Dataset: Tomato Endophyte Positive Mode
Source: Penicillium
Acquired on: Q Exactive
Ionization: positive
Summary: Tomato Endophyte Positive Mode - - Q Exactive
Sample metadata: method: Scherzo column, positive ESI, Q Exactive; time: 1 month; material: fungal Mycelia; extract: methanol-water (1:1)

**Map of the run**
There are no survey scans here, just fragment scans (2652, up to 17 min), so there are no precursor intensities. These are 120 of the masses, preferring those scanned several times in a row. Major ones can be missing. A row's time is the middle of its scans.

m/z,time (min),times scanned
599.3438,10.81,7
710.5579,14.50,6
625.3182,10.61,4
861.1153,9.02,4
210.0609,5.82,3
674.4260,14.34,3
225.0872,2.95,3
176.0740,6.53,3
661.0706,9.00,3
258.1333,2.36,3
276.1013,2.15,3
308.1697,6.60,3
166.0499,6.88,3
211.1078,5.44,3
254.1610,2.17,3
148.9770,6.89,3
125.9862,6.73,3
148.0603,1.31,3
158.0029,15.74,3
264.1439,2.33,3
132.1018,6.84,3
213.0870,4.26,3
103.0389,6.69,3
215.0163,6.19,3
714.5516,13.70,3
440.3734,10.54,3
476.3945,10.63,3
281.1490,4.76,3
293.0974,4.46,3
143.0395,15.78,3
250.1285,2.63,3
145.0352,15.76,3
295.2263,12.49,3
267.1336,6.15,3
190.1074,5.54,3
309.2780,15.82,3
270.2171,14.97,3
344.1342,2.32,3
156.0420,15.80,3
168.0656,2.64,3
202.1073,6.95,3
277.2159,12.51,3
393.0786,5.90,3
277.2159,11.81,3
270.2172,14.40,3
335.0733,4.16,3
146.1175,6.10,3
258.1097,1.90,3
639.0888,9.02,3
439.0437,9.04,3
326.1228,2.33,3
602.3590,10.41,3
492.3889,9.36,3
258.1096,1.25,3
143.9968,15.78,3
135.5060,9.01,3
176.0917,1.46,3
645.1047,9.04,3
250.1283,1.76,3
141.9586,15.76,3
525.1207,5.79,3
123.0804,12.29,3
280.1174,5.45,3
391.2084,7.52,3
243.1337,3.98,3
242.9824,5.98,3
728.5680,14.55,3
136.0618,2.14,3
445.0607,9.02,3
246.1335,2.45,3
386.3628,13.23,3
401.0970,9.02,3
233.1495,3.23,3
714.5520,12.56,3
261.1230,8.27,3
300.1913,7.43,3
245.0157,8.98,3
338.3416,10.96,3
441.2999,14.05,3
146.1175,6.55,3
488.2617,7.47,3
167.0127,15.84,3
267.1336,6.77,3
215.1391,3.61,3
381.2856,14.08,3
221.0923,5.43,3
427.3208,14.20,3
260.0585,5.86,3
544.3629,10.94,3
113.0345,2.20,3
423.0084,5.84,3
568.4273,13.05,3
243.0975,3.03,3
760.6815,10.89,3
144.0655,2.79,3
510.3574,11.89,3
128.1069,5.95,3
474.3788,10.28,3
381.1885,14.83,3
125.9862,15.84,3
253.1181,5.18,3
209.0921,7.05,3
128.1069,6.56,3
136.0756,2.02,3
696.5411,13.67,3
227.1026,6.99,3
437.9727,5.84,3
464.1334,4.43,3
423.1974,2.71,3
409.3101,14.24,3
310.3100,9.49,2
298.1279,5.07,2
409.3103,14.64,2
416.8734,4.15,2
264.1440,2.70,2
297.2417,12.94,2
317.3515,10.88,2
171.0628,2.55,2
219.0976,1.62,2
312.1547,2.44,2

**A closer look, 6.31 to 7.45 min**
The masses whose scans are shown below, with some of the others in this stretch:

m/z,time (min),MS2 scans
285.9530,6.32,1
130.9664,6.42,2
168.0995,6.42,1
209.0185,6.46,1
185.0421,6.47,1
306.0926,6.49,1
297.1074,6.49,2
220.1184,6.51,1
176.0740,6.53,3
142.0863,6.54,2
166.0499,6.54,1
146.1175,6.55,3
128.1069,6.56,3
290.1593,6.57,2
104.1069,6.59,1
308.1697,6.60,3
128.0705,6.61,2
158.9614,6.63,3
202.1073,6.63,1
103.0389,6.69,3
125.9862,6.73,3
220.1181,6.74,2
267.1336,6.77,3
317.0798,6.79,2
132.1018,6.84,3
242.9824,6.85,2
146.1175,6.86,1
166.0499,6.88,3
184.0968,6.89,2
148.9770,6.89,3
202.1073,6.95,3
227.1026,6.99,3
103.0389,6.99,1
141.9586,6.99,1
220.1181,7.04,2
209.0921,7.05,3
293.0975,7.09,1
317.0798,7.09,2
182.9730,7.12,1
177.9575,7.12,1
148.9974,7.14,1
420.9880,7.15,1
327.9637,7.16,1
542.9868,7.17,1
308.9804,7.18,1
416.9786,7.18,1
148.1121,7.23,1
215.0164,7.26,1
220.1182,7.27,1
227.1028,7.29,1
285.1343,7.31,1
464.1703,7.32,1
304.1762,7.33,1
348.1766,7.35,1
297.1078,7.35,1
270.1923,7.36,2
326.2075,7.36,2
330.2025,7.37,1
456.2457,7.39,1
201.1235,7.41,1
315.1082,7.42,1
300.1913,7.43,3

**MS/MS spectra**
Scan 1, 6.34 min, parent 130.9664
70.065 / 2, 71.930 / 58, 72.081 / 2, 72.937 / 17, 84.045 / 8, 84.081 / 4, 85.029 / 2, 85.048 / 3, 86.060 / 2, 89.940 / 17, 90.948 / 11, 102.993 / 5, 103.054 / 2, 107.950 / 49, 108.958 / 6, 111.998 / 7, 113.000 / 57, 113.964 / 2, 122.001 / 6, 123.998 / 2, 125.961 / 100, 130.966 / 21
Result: Likely inorganic or metal-containing ion.

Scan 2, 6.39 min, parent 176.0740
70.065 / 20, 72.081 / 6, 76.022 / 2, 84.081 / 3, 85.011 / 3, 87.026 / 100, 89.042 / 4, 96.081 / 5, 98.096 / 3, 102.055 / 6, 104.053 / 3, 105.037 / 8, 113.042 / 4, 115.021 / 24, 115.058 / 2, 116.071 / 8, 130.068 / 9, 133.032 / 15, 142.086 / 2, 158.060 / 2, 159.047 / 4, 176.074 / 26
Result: [M+H]+ of C7H13NO2S; best candidate, uncertain: 2,5,5-trimethylthiazolidine-4-carboxylic acid, CC1NC(C(=O)O)C(C)(C)S1. Class: Carboxylic acids and derivatives.
Possible structures for C7H13NO2S [M+H]+ (probability): 0.66 2,5,5-trimethylthiazolidine-4-carboxylic acid, CC1NC(C(=O)O)C(C)(C)S1 | 0.04 5,6-dimethylthiomorpholine-3-carboxylic acid, CC1NC(C(=O)O)CSC1C | 0.30 none of these
Annotated peaks: 70.065 C4H8N+ (loss of C3H6O2S) | 72.081 C4H10N+ (loss of C3H4O2S) | 87.026 C4H7S+ (loss of C3H7NO2) | 89.042 C4H9S+ (loss of C3H5NO2) | 96.081 C6H10N+ (loss of CH4O2S) | 102.055 C4H8NO2+ (loss of C3H6S) | 105.037 C4H9OS+ (loss of C3H5NO) | 113.042 C6H9S+ (loss of CH5NO2) | 115.021 C5H7OS+ (loss of C2H7NO) | 116.071 C5H10NO2+ (loss of C2H4S) | 130.068 C6H12NS+ (loss of CH2O2) | 133.032 C5H9O2S+ (loss of C2H5N) | 159.047 C7H11O2S+ (loss of NH3) | 176.074 precursor

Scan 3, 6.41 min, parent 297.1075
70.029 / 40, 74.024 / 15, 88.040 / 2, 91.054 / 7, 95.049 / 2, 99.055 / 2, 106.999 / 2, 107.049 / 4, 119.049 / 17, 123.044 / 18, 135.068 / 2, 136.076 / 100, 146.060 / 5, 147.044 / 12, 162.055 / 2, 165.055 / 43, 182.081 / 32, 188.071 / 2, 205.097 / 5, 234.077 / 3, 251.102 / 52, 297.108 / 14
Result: [M+H]+ of C13H16N2O6; best candidate, uncertain: NC(CC(=O)NC(Cc1ccc(O)cc1)C(=O)O)C(=O)O.
Possible structures for C13H16N2O6 [M+H]+ (probability): 0.62 NC(CC(=O)NC(Cc1ccc(O)cc1)C(=O)O)C(=O)O | 0.09 Aspartyltyrosine, NC(CC(=O)O)C(=O)NC(Cc1ccc(O)cc1)C(=O)O | 0.29 none of these
Annotated peaks: 70.029 C3H4NO+ | 74.024 C2H4NO2+ | 91.054 C7H7+ | 119.049 C8H7O+ (loss of C5H10N2O5) | 123.044 C7H7O2+ (loss of C6H10N2O4) | 136.076 C8H10NO+ (loss of C5H7NO5) | 146.060 C9H8NO+ (loss of C4H9NO5) | 147.044 C9H7O2+ (loss of C4H10N2O4) | 165.055 C9H9O3+ (loss of C4H8N2O3) | 182.081 C9H12NO3+ (loss of C4H5NO3) | 205.097 C11H13N2O2+ (loss of C2H4O4) | 251.102 C12H15N2O4+ (loss of CH2O2) | 297.108 precursor

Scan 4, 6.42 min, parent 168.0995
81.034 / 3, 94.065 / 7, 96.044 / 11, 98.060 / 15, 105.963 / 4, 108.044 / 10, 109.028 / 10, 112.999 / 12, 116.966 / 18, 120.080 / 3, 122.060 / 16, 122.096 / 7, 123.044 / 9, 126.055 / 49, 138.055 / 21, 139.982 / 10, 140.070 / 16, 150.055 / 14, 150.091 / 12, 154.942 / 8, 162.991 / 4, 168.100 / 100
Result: Composition C7H15NNaO2+; not identified further. Another ion of the same compound would help confirm this.

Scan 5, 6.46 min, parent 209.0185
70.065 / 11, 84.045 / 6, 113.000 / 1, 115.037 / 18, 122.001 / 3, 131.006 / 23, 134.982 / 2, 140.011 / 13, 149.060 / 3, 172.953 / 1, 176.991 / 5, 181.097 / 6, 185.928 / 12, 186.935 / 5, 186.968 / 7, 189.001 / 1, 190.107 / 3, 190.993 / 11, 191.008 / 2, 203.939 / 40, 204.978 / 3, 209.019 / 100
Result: By mass alone: 84.045 C4H6NO+. Formula: undetermined. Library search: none.

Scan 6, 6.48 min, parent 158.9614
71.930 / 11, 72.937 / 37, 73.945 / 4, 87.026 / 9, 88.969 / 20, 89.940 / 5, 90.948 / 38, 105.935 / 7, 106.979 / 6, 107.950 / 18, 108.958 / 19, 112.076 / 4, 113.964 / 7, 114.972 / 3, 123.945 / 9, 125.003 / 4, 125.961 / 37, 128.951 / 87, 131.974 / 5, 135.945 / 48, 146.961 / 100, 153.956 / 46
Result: Likely salt cluster ion.

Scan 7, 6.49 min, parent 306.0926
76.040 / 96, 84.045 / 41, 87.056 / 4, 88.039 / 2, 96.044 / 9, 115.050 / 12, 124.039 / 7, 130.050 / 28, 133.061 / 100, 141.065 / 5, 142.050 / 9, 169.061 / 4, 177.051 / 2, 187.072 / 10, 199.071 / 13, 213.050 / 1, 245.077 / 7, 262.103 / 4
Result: Formula candidates: C10H16N3O8+ 0.73. If right, neutral C10H15N3O8, [M+H]+. If C10H16N3O8+: assigned product ions: 245.077 C9H13N2O6+, 199.071 C8H11N2O4+, 187.072 C7H11N2O4+, 169.061 C7H9N2O3+, 142.050 C6H8NO3+, 141.065 C6H9N2O2+, 133.061 C4H9N2O3+, 130.050 C5H8NO3+, 124.039 C6H6NO2+, 115.050 C4H7N2O2+, 96.044 C5H6NO+, 84.045 C4H6NO+, 76.040 C2H6NO2+. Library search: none.

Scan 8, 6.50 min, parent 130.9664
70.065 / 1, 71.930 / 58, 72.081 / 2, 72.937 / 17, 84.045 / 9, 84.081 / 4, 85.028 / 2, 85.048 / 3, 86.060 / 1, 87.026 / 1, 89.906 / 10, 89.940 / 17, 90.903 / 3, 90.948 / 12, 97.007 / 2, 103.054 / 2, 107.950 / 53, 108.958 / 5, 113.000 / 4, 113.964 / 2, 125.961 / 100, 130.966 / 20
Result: Likely inorganic or metal-containing ion.

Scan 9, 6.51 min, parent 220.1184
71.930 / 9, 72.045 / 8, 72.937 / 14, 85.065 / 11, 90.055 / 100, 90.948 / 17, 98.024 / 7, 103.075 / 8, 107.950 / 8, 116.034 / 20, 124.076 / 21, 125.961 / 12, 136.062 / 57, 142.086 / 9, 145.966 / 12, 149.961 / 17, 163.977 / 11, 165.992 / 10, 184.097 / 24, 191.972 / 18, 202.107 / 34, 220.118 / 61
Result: [M+H]+ of C9H17NO5; best candidate, uncertain: pantothenic acid, CC(C)(CO)C(O)C(=O)NCCC(=O)O.
Possible structures for C9H17NO5 [M+H]+ (probability): 0.55 pantothenic acid, CC(C)(CO)C(O)C(=O)NCCC(=O)O | 0.04 3-[(2,4-dihydroxy-4-methylpentanoyl)amino]propanoic acid, CC(C)(O)CC(O)C(=O)NCCC(=O)O | 0.41 none of these
Annotated peaks: 72.045 C3H6NO+ (loss of C6H12O4) | 85.065 C5H9O+ (loss of C4H9NO4) | 90.055 C3H8NO2+ (loss of C6H10O3) | 98.024 C4H4NO2+ | 103.075 C5H11O2+ (loss of C4H7NO3) | 116.034 C4H6NO3+ (loss of C5H12O2) | 124.076 C7H10NO+ | 142.086 C7H12NO2+ (loss of C2H6O3) | 184.097 C9H14NO3+ (loss of 2 H2O) | 202.107 C9H16NO4+ (loss of H2O) | 220.118 precursor

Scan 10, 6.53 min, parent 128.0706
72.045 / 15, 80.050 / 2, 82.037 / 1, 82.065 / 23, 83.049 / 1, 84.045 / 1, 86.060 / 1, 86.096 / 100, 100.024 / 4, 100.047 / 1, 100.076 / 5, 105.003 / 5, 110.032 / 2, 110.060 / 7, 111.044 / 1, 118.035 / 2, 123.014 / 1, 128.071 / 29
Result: C6H10NO2+; most likely C6H9NO2 as [M+H]+. No structure assigned.

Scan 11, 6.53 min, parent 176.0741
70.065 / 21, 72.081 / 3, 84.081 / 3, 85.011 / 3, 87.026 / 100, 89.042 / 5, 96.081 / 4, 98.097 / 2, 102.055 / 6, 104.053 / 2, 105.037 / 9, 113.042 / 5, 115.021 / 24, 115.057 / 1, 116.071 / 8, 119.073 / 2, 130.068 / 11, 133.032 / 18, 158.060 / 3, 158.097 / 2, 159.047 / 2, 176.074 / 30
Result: [M+H]+ of C7H13NO2S; best candidate, uncertain: 2,5,5-trimethylthiazolidine-4-carboxylic acid, CC1NC(C(=O)O)C(C)(C)S1. Class: Carboxylic acids and derivatives.
Possible structures for C7H13NO2S [M+H]+ (probability): 0.66 2,5,5-trimethylthiazolidine-4-carboxylic acid, CC1NC(C(=O)O)C(C)(C)S1 | 0.04 5,6-dimethylthiomorpholine-3-carboxylic acid, CC1NC(C(=O)O)CSC1C | 0.30 none of these
Annotated peaks: 70.065 C4H8N+ (loss of C3H6O2S) | 87.026 C4H7S+ (loss of C3H7NO2) | 89.042 C4H9S+ (loss of C3H5NO2) | 96.081 C6H10N+ (loss of CH4O2S) | 102.055 C4H8NO2+ (loss of C3H6S) | 105.037 C4H9OS+ (loss of C3H5NO) | 113.042 C6H9S+ (loss of CH5NO2) | 115.021 C5H7OS+ (loss of C2H7NO) | 116.071 C5H10NO2+ (loss of C2H4S) | 130.068 C6H12NS+ (loss of CH2O2) | 133.032 C5H9O2S+ (loss of C2H5N) | 176.074 precursor

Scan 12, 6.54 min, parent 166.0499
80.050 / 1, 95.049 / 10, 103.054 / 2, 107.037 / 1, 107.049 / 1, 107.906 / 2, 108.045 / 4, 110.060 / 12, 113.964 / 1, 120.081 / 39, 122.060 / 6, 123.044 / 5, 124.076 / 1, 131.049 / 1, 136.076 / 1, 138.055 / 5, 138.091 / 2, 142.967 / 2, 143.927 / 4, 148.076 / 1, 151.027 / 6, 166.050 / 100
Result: C8H8NO3+; most likely C8H7NO3 as [M+H]+. No structure assigned.
Possible structures for C8H7NO3 [M+H]+ (probability): 0.45 Coixol, COc1ccc2nc(O)oc2c1 | 0.11 5-methoxy-3H-1,3-benzoxazol-2-one, COc1ccc2oc(=O)[nH]c2c1 | 0.44 none of these
Annotated peaks: 95.049 C6H7O+ (loss of C2HNO2) | 108.045 C6H6NO+ (loss of C2H2O2) | 110.060 C6H8NO+ (loss of C2O2) | 122.060 C7H8NO+ (loss of CO2) | 123.044 C7H7O2+ (loss of HNCO) | 138.055 C7H8NO2+ (loss of CO) | 151.027 C7H5NO3+• | 166.050 precursor

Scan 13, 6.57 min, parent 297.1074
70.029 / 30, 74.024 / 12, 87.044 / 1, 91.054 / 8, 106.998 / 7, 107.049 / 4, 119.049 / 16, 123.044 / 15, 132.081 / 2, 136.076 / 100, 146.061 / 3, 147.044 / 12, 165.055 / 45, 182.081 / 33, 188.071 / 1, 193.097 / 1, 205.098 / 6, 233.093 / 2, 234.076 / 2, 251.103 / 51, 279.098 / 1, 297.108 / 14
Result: [M+H]+ of C13H16N2O6; best candidate, uncertain: NC(CC(=O)NC(Cc1ccc(O)cc1)C(=O)O)C(=O)O.
Possible structures for C13H16N2O6 [M+H]+ (probability): 0.61 NC(CC(=O)NC(Cc1ccc(O)cc1)C(=O)O)C(=O)O | 0.09 Aspartyltyrosine, NC(CC(=O)O)C(=O)NC(Cc1ccc(O)cc1)C(=O)O | 0.30 none of these
Annotated peaks: 70.029 C3H4NO+ | 74.024 C2H4NO2+ | 91.054 C7H7+ | 106.998 C2H3O5+ (loss of C11H14N2O) | 107.049 C7H7O+ (loss of C6H10N2O5) | 119.049 C8H7O+ (loss of C5H10N2O5) | 123.044 C7H7O2+ (loss of C6H10N2O4) | 136.076 C8H10NO+ (loss of C5H7NO5) | 147.044 C9H7O2+ (loss of C4H10N2O4) | 165.055 C9H9O3+ (loss of C4H8N2O3) | 182.081 C9H12NO3+ (loss of C4H5NO3) | 205.098 C11H13N2O2+ (loss of C2H4O4) | 251.103 C12H15N2O4+ (loss of CH2O2) | 297.108 precursor

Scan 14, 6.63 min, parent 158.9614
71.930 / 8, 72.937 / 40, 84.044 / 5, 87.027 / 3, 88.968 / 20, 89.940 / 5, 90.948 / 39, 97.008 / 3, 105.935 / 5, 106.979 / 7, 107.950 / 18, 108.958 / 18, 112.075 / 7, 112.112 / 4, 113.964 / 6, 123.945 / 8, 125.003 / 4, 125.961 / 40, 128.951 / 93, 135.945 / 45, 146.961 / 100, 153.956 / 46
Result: Likely salt cluster ion.

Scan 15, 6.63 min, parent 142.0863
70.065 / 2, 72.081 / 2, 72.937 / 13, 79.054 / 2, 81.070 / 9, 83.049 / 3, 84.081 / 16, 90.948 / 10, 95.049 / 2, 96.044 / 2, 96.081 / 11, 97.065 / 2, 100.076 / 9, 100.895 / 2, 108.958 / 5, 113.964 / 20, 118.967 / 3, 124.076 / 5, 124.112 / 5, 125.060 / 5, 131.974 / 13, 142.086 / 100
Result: Ion formula probably C7H12NO2+.

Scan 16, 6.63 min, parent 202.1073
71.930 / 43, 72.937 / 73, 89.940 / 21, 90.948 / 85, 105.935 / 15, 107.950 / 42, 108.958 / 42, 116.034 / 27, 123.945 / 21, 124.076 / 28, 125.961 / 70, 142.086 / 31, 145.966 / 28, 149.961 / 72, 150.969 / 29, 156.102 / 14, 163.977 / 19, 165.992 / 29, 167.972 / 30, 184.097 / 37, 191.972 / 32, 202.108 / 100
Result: Ion formula probably C9H16NO4+. Much of the strong signal is not assigned to this ion.

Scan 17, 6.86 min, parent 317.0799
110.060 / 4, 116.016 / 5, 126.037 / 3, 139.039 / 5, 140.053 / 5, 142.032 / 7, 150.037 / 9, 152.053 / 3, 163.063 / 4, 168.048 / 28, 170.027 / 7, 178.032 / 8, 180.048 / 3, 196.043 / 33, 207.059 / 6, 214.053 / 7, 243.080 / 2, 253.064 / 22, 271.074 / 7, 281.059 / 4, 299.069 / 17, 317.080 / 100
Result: Ion formula probably C12H17N2O6S+. Class: Carboxylic acids and derivatives.
Annotated peaks: 110.060 C6H8NO+ | 116.016 C4H6NOS+ | 126.037 C6H8NS+ (loss of C6H9NO6) | 139.039 C7H7O3+ (loss of C5H10N2O3S) | 140.053 C7H10NS+ (loss of C5H7NO6) | 142.032 C6H8NOS+ (loss of C6H9NO5) | 150.037 C8H8NS+ (loss of C4H9NO6) | 152.053 C8H10NS+ (loss of C4H7NO6) | 163.063 C9H9NO2+• | 168.048 C8H10NOS+ (loss of C4H7NO5) | 170.027 C7H8NO2S+ (loss of C5H9NO4) | 178.032 C9H8NOS+ (loss of C3H9NO5) | 180.048 C9H10NOS+ (loss of C3H7NO5) | 196.043 C9H10NO2S+ (loss of C3H7NO4) | 207.059 C10H11N2OS+ (loss of C2H6O5) | 214.053 C9H12NO3S+ (loss of C3H5NO3) | 243.080 C10H15N2O3S+ (loss of C2H2O3) | 253.064 C11H13N2O3S+ (loss of CH2O2 + H2O) | 271.074 C11H15N2O4S+ (loss of CH2O2) | 281.059 C12H13N2O4S+ (loss of 2 H2O) | 299.069 C12H15N2O5S+ (loss of H2O) | 317.080 precursor

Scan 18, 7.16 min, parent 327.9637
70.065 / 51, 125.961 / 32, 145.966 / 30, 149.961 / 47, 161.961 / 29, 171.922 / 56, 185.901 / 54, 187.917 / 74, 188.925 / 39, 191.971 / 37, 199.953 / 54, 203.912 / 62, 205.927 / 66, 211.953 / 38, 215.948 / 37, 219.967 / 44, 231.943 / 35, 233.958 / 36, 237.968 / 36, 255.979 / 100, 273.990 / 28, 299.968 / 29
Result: Likely inorganic or metal-containing ion.

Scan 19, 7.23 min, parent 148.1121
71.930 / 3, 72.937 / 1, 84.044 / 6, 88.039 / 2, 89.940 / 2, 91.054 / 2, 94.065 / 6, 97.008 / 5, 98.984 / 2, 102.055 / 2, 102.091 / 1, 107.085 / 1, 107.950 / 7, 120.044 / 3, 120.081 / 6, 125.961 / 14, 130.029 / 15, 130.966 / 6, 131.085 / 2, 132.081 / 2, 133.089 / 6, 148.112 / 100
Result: Ion formula probably C10H14N+. May be an in-source fragment.

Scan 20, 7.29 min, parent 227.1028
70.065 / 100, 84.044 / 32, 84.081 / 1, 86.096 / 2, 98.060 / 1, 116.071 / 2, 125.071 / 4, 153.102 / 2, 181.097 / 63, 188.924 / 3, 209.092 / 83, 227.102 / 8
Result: Tentatively Cyclo(Pro-Glu), O=C(O)CCC1NC(=O)C2CCCN2C1=O or a related isomer (C10H14N2O4, [M+H]+). Class: Carboxylic acids and derivatives.
Annotated peaks: 70.065 C4H8N+ (loss of C6H7NO4) | 84.044 C4H6NO+ (loss of C6H9NO3) | 125.071 C6H9N2O+ (loss of C4H6O3) | 181.097 C9H13N2O2+ (loss of CH2O2) | 209.092 C10H13N2O3+ (loss of H2O) | 227.102 precursor

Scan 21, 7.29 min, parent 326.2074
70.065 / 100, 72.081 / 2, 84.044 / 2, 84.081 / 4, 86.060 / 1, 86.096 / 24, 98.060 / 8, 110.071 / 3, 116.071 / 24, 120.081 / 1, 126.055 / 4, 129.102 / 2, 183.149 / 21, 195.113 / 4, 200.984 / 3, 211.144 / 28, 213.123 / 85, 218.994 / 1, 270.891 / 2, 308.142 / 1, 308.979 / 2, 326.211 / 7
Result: Tentatively Ile-Pro-Pro, CCC(C)C(N)C(=O)N1CCCC1C(=O)N1CCCC1C(=O)O or a related isomer (C16H27N3O4, [M+H]+). Class: Polypeptides.
Annotated peaks: 70.065 C4H8N+ | 86.096 C5H12N+ | 98.060 C5H8NO+ | 116.071 C5H10NO2+ | 183.149 C10H19N2O+ (loss of C6H9NO3) | 211.144 C11H19N2O2+ (loss of C5H9NO2) | 213.123 C10H17N2O3+ (loss of C6H11NO) | 326.211 precursor

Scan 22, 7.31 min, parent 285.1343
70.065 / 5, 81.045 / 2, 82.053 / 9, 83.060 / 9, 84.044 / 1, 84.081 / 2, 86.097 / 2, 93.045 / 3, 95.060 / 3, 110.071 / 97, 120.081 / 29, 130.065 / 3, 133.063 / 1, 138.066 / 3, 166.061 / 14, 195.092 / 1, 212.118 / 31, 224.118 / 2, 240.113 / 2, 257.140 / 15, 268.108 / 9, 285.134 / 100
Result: [M+H]+ of C15H16N4O2; probably CYCLO(-HIS-PHE), O=C1NC(Cc2cnc[nH]2)C(=O)NC1Cc1ccccc1 or a near isomer. Class: Carboxylic acids and derivatives.
Annotated peaks: 70.065 C4H8N+ | 83.060 C4H7N2+ | 110.071 C5H8N3+ (loss of C10H9NO2) | 120.081 C8H10N+ (loss of C7H7N3O2) | 166.061 C7H8N3O2+ (loss of C8H9N) | 212.118 C13H14N3+ (loss of C2H3NO2) | 257.140 C14H17N4O+ (loss of CO) | 268.108 C15H14N3O2+ (loss of NH3) | 285.134 precursor

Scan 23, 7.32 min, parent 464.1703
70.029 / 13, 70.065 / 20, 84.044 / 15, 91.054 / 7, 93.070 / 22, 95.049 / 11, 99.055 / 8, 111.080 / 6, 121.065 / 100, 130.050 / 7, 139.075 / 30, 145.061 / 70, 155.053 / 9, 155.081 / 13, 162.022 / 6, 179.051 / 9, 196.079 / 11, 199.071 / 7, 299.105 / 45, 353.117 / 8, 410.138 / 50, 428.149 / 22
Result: Neutral losses: 2 H2O to 428.149, 3 H2O to 410.138. By mass alone: 155.081 C7H11N2O2+, 145.061 C5H9N2O3+, 130.050 C5H8NO3+, 121.065 C8H9O+, 111.080 C7H11O+, 99.055 C4H7N2O+, 95.049 C6H7O+, 93.070 C7H9+, 91.054 C7H7+, 84.044 C4H6NO+, 70.065 C4H8N+, 70.029 C3H4NO+. Commonly read as 84.044 (glutamate or glutamine fragment), 70.065 (proline immonium), though other structures fit. Formula candidates: C18H30N3O9S+ 0.18. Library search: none.

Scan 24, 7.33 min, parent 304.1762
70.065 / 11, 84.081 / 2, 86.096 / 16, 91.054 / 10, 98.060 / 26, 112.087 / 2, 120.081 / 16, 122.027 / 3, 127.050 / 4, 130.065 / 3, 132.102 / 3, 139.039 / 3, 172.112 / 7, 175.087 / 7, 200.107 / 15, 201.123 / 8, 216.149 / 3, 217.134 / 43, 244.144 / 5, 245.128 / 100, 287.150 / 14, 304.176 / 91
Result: Tentatively N=C(N)NCCCC1NC(=O)C(Cc2ccccc2)NC1=O or a related isomer (C15H21N5O2, [M+H]+). Class: Carboxylic acids and derivatives.
Annotated peaks: 70.065 C4H8N+ | 86.096 C5H12N+ | 91.054 C7H7+ | 98.060 C5H8NO+ | 120.081 C8H10N+ (loss of C7H12N4O2) | 127.050 C5H7N2O2+ (loss of C10H15N3) | 172.112 C12H14N+ (loss of C3H8N4O2) | 175.087 C10H11N2O+ (loss of C5H11N3O) | 200.107 C13H14NO+ (loss of C2H8N4O) | 217.134 C13H17N2O+ (loss of C2H5N3O) | 244.144 C14H18N3O+ (loss of CH4N2O) | 245.128 C14H17N2O2+ (loss of CH5N3) | 287.150 C15H19N4O2+ (loss of NH3) | 304.176 precursor

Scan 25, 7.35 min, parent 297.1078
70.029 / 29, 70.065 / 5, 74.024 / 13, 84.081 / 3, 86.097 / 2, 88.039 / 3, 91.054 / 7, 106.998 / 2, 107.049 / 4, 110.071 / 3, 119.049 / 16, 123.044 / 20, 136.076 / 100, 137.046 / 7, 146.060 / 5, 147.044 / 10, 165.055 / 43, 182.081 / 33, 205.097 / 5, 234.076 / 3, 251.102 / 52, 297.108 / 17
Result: [M+H]+ of C13H16N2O6; best candidate, uncertain: NC(CC(=O)NC(Cc1ccc(O)cc1)C(=O)O)C(=O)O.
Possible structures for C13H16N2O6 [M+H]+ (probability): 0.61 NC(CC(=O)NC(Cc1ccc(O)cc1)C(=O)O)C(=O)O | 0.09 Aspartyltyrosine, NC(CC(=O)O)C(=O)NC(Cc1ccc(O)cc1)C(=O)O | 0.30 none of these
Annotated peaks: 70.029 C3H4NO+ | 70.065 C4H8N+ | 74.024 C2H4NO2+ | 91.054 C7H7+ | 107.049 C7H7O+ (loss of C6H10N2O5) | 119.049 C8H7O+ (loss of C5H10N2O5) | 123.044 C7H7O2+ (loss of C6H10N2O4) | 136.076 C8H10NO+ (loss of C5H7NO5) | 146.060 C9H8NO+ (loss of C4H9NO5) | 147.044 C9H7O2+ (loss of C4H10N2O4) | 165.055 C9H9O3+ (loss of C4H8N2O3) | 182.081 C9H12NO3+ (loss of C4H5NO3) | 205.097 C11H13N2O2+ (loss of C2H4O4) | 251.102 C12H15N2O4+ (loss of CH2O2) | 297.108 precursor

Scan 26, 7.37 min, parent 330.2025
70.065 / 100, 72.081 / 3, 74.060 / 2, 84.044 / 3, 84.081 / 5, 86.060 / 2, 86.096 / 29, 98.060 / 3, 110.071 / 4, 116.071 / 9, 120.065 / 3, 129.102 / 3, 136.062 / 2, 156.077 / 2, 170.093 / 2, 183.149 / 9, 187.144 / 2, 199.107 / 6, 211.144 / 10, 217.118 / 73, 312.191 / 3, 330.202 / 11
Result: Tentatively Ile-Pro-Thr, CCC(C)C(N)C(=O)N1CCCC1C(=O)NC(C(=O)O)C(C)O or a related isomer (C15H27N3O5, [M+H]+). Class: Carboxylic acids and derivatives.
Annotated peaks: 70.065 C4H8N+ | 84.081 C5H10N+ | 86.096 C5H12N+ | 110.071 C5H8N3+ | 116.071 C5H10NO2+ | 183.149 C10H19N2O+ (loss of C5H9NO4) | 199.107 C9H15N2O3+ (loss of C6H13NO2) | 211.144 C11H19N2O2+ (loss of C4H9NO3) | 217.118 C9H17N2O4+ (loss of C6H11NO) | 330.202 precursor

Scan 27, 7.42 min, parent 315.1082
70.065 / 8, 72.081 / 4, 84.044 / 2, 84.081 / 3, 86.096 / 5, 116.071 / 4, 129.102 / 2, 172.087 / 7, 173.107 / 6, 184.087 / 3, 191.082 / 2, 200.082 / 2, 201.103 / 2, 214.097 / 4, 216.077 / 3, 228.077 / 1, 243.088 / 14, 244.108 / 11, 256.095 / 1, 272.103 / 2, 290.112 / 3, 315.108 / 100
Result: [M+H]+ of C15H14N4O4; best candidate, uncertain: Cc1cc2nc3c(=O)[nH]c(=O)nc-3n(CCC(=O)O)c2cc1C. Class: Pteridines and derivatives.
Possible structures for C15H14N4O4 [M+H]+ (probability): 0.53 Cc1cc2nc3c(=O)[nH]c(=O)nc-3n(CCC(=O)O)c2cc1C | 0.19 Cc1cc2nc3c(=O)[nH]c(=O)nc-3n(CC(O)C=O)c2cc1C | 0.28 none of these
Annotated peaks: 70.065 C4H8N+ | 84.044 C4H6NO+ | 84.081 C5H10N+ | 116.071 C5H10NO2+ (loss of C10H5N3O2) | 172.087 C10H10N3+ (loss of C5H5NO4) | 173.107 C11H13N2+ (loss of C4H2N2O4) | 184.087 C11H10N3+ (loss of C4H5NO4) | 191.082 C10H11N2O2+ (loss of C5H4N2O2) | 200.082 C11H10N3O+ (loss of C4H5NO3) | 201.103 C12H13N2O+ (loss of C3H2N2O3) | 214.097 C12H12N3O+ (loss of C3H3NO3) | 216.077 C11H10N3O2+ (loss of C4H5NO2) | 228.077 C12H10N3O2+ (loss of C3H5NO2) | 243.088 C12H11N4O2+ (loss of C3H4O2) | 244.108 C13H14N3O2+ (loss of C2HNO2) | 272.103 C14H14N3O3+ (loss of HNCO) | 315.108 precursor

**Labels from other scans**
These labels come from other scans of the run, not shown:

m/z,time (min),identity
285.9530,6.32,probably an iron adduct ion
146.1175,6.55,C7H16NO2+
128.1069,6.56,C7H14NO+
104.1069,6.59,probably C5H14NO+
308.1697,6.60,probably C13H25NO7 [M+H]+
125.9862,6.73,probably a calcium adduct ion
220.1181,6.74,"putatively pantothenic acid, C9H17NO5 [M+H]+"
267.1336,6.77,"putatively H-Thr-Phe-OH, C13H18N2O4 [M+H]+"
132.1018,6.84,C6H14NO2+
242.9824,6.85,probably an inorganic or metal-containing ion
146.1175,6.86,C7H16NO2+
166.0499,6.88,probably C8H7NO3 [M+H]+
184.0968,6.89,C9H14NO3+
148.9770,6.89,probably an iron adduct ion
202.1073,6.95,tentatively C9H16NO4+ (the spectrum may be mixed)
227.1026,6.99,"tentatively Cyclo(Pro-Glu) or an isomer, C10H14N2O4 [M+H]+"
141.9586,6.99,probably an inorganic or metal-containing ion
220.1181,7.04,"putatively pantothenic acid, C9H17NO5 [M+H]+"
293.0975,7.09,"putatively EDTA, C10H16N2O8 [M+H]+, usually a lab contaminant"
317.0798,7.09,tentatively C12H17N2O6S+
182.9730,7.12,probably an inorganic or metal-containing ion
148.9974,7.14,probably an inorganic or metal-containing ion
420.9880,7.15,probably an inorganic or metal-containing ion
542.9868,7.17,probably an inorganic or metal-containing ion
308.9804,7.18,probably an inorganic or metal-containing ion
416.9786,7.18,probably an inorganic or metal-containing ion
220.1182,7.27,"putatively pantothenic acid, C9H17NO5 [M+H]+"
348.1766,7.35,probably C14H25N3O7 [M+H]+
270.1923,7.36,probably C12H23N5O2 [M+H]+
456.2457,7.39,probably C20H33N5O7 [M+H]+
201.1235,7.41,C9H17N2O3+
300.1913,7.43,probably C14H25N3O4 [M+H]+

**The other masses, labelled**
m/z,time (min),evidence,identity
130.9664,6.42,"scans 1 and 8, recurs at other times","probably an inorganic or metal-containing ion (perhaps background, or a peak's tail)"
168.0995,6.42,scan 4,probably C7H15NNaO2+
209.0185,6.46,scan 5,not assigned
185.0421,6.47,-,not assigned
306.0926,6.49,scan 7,not assigned
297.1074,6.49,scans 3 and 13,"tentatively NC(CC(=O)NC(Cc1ccc(O)cc1)C(=O)O)C(=O)O, C13H16N2O6 [M+H]+"
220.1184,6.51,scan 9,"tentatively pantothenic acid, C9H17NO5 [M+H]+"
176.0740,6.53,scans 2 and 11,"tentatively 2,5,5-trimethylthiazolidine-4-carboxylic acid, C7H13NO2S [M+H]+"
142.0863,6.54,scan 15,tentatively C7H12NO2+
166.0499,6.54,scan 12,probably C8H7NO3 [M+H]+
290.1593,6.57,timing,probably [M+H-H2O]+ of the molecule that gives 308.1697 (C13H25NO7)
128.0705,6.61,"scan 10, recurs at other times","probably C6H9NO2 [M+H]+ (perhaps background, or a peak's tail)"
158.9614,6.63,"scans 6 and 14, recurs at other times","probably a salt cluster ion (perhaps background, or a peak's tail)"
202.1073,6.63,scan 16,tentatively C9H16NO4+ (the spectrum may be mixed)
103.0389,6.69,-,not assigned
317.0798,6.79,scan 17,tentatively C12H17N2O6S+
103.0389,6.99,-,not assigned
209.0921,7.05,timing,probably [M+H-H2O]+ of the molecule that gives 227.1026 (tentatively Cyclo(Pro-Glu) or an isomer)
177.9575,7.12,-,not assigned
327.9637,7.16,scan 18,probably an inorganic or metal-containing ion
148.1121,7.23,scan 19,tentatively C10H14N+
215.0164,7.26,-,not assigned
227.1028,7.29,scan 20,"tentatively Cyclo(Pro-Glu) or an isomer, C10H14N2O4 [M+H]+"
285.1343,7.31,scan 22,"likely CYCLO(-HIS-PHE) or an isomer, C15H16N4O2 [M+H]+"
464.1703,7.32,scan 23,not assigned
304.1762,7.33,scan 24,"tentatively N=C(N)NCCCC1NC(=O)C(Cc2ccccc2)NC1=O or an isomer, C15H21N5O2 [M+H]+"
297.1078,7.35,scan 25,"tentatively NC(CC(=O)NC(Cc1ccc(O)cc1)C(=O)O)C(=O)O, C13H16N2O6 [M+H]+"
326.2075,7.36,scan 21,"tentatively Ile-Pro-Pro or an isomer, C16H27N3O4 [M+H]+"
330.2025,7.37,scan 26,"tentatively Ile-Pro-Thr or an isomer, C15H27N3O5 [M+H]+"
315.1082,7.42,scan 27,"tentatively Cc1cc2nc3c(=O)[nH]c(=O)nc-3n(CCC(=O)O)c2cc1C, C15H14N4O4 [M+H]+"

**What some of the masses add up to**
- At 6.60 min, 2 masses probably come from one molecule, C13H25NO7: 308.1697 [M+H]+ and 290.1593 [M+H-H2O]+.
- At 6.99 min, 2 masses probably come from one molecule, tentatively Cyclo(Pro-Glu) or an isomer (C10H14N2O4): 227.1026 [M+H]+ and 209.0921 [M+H-H2O]+.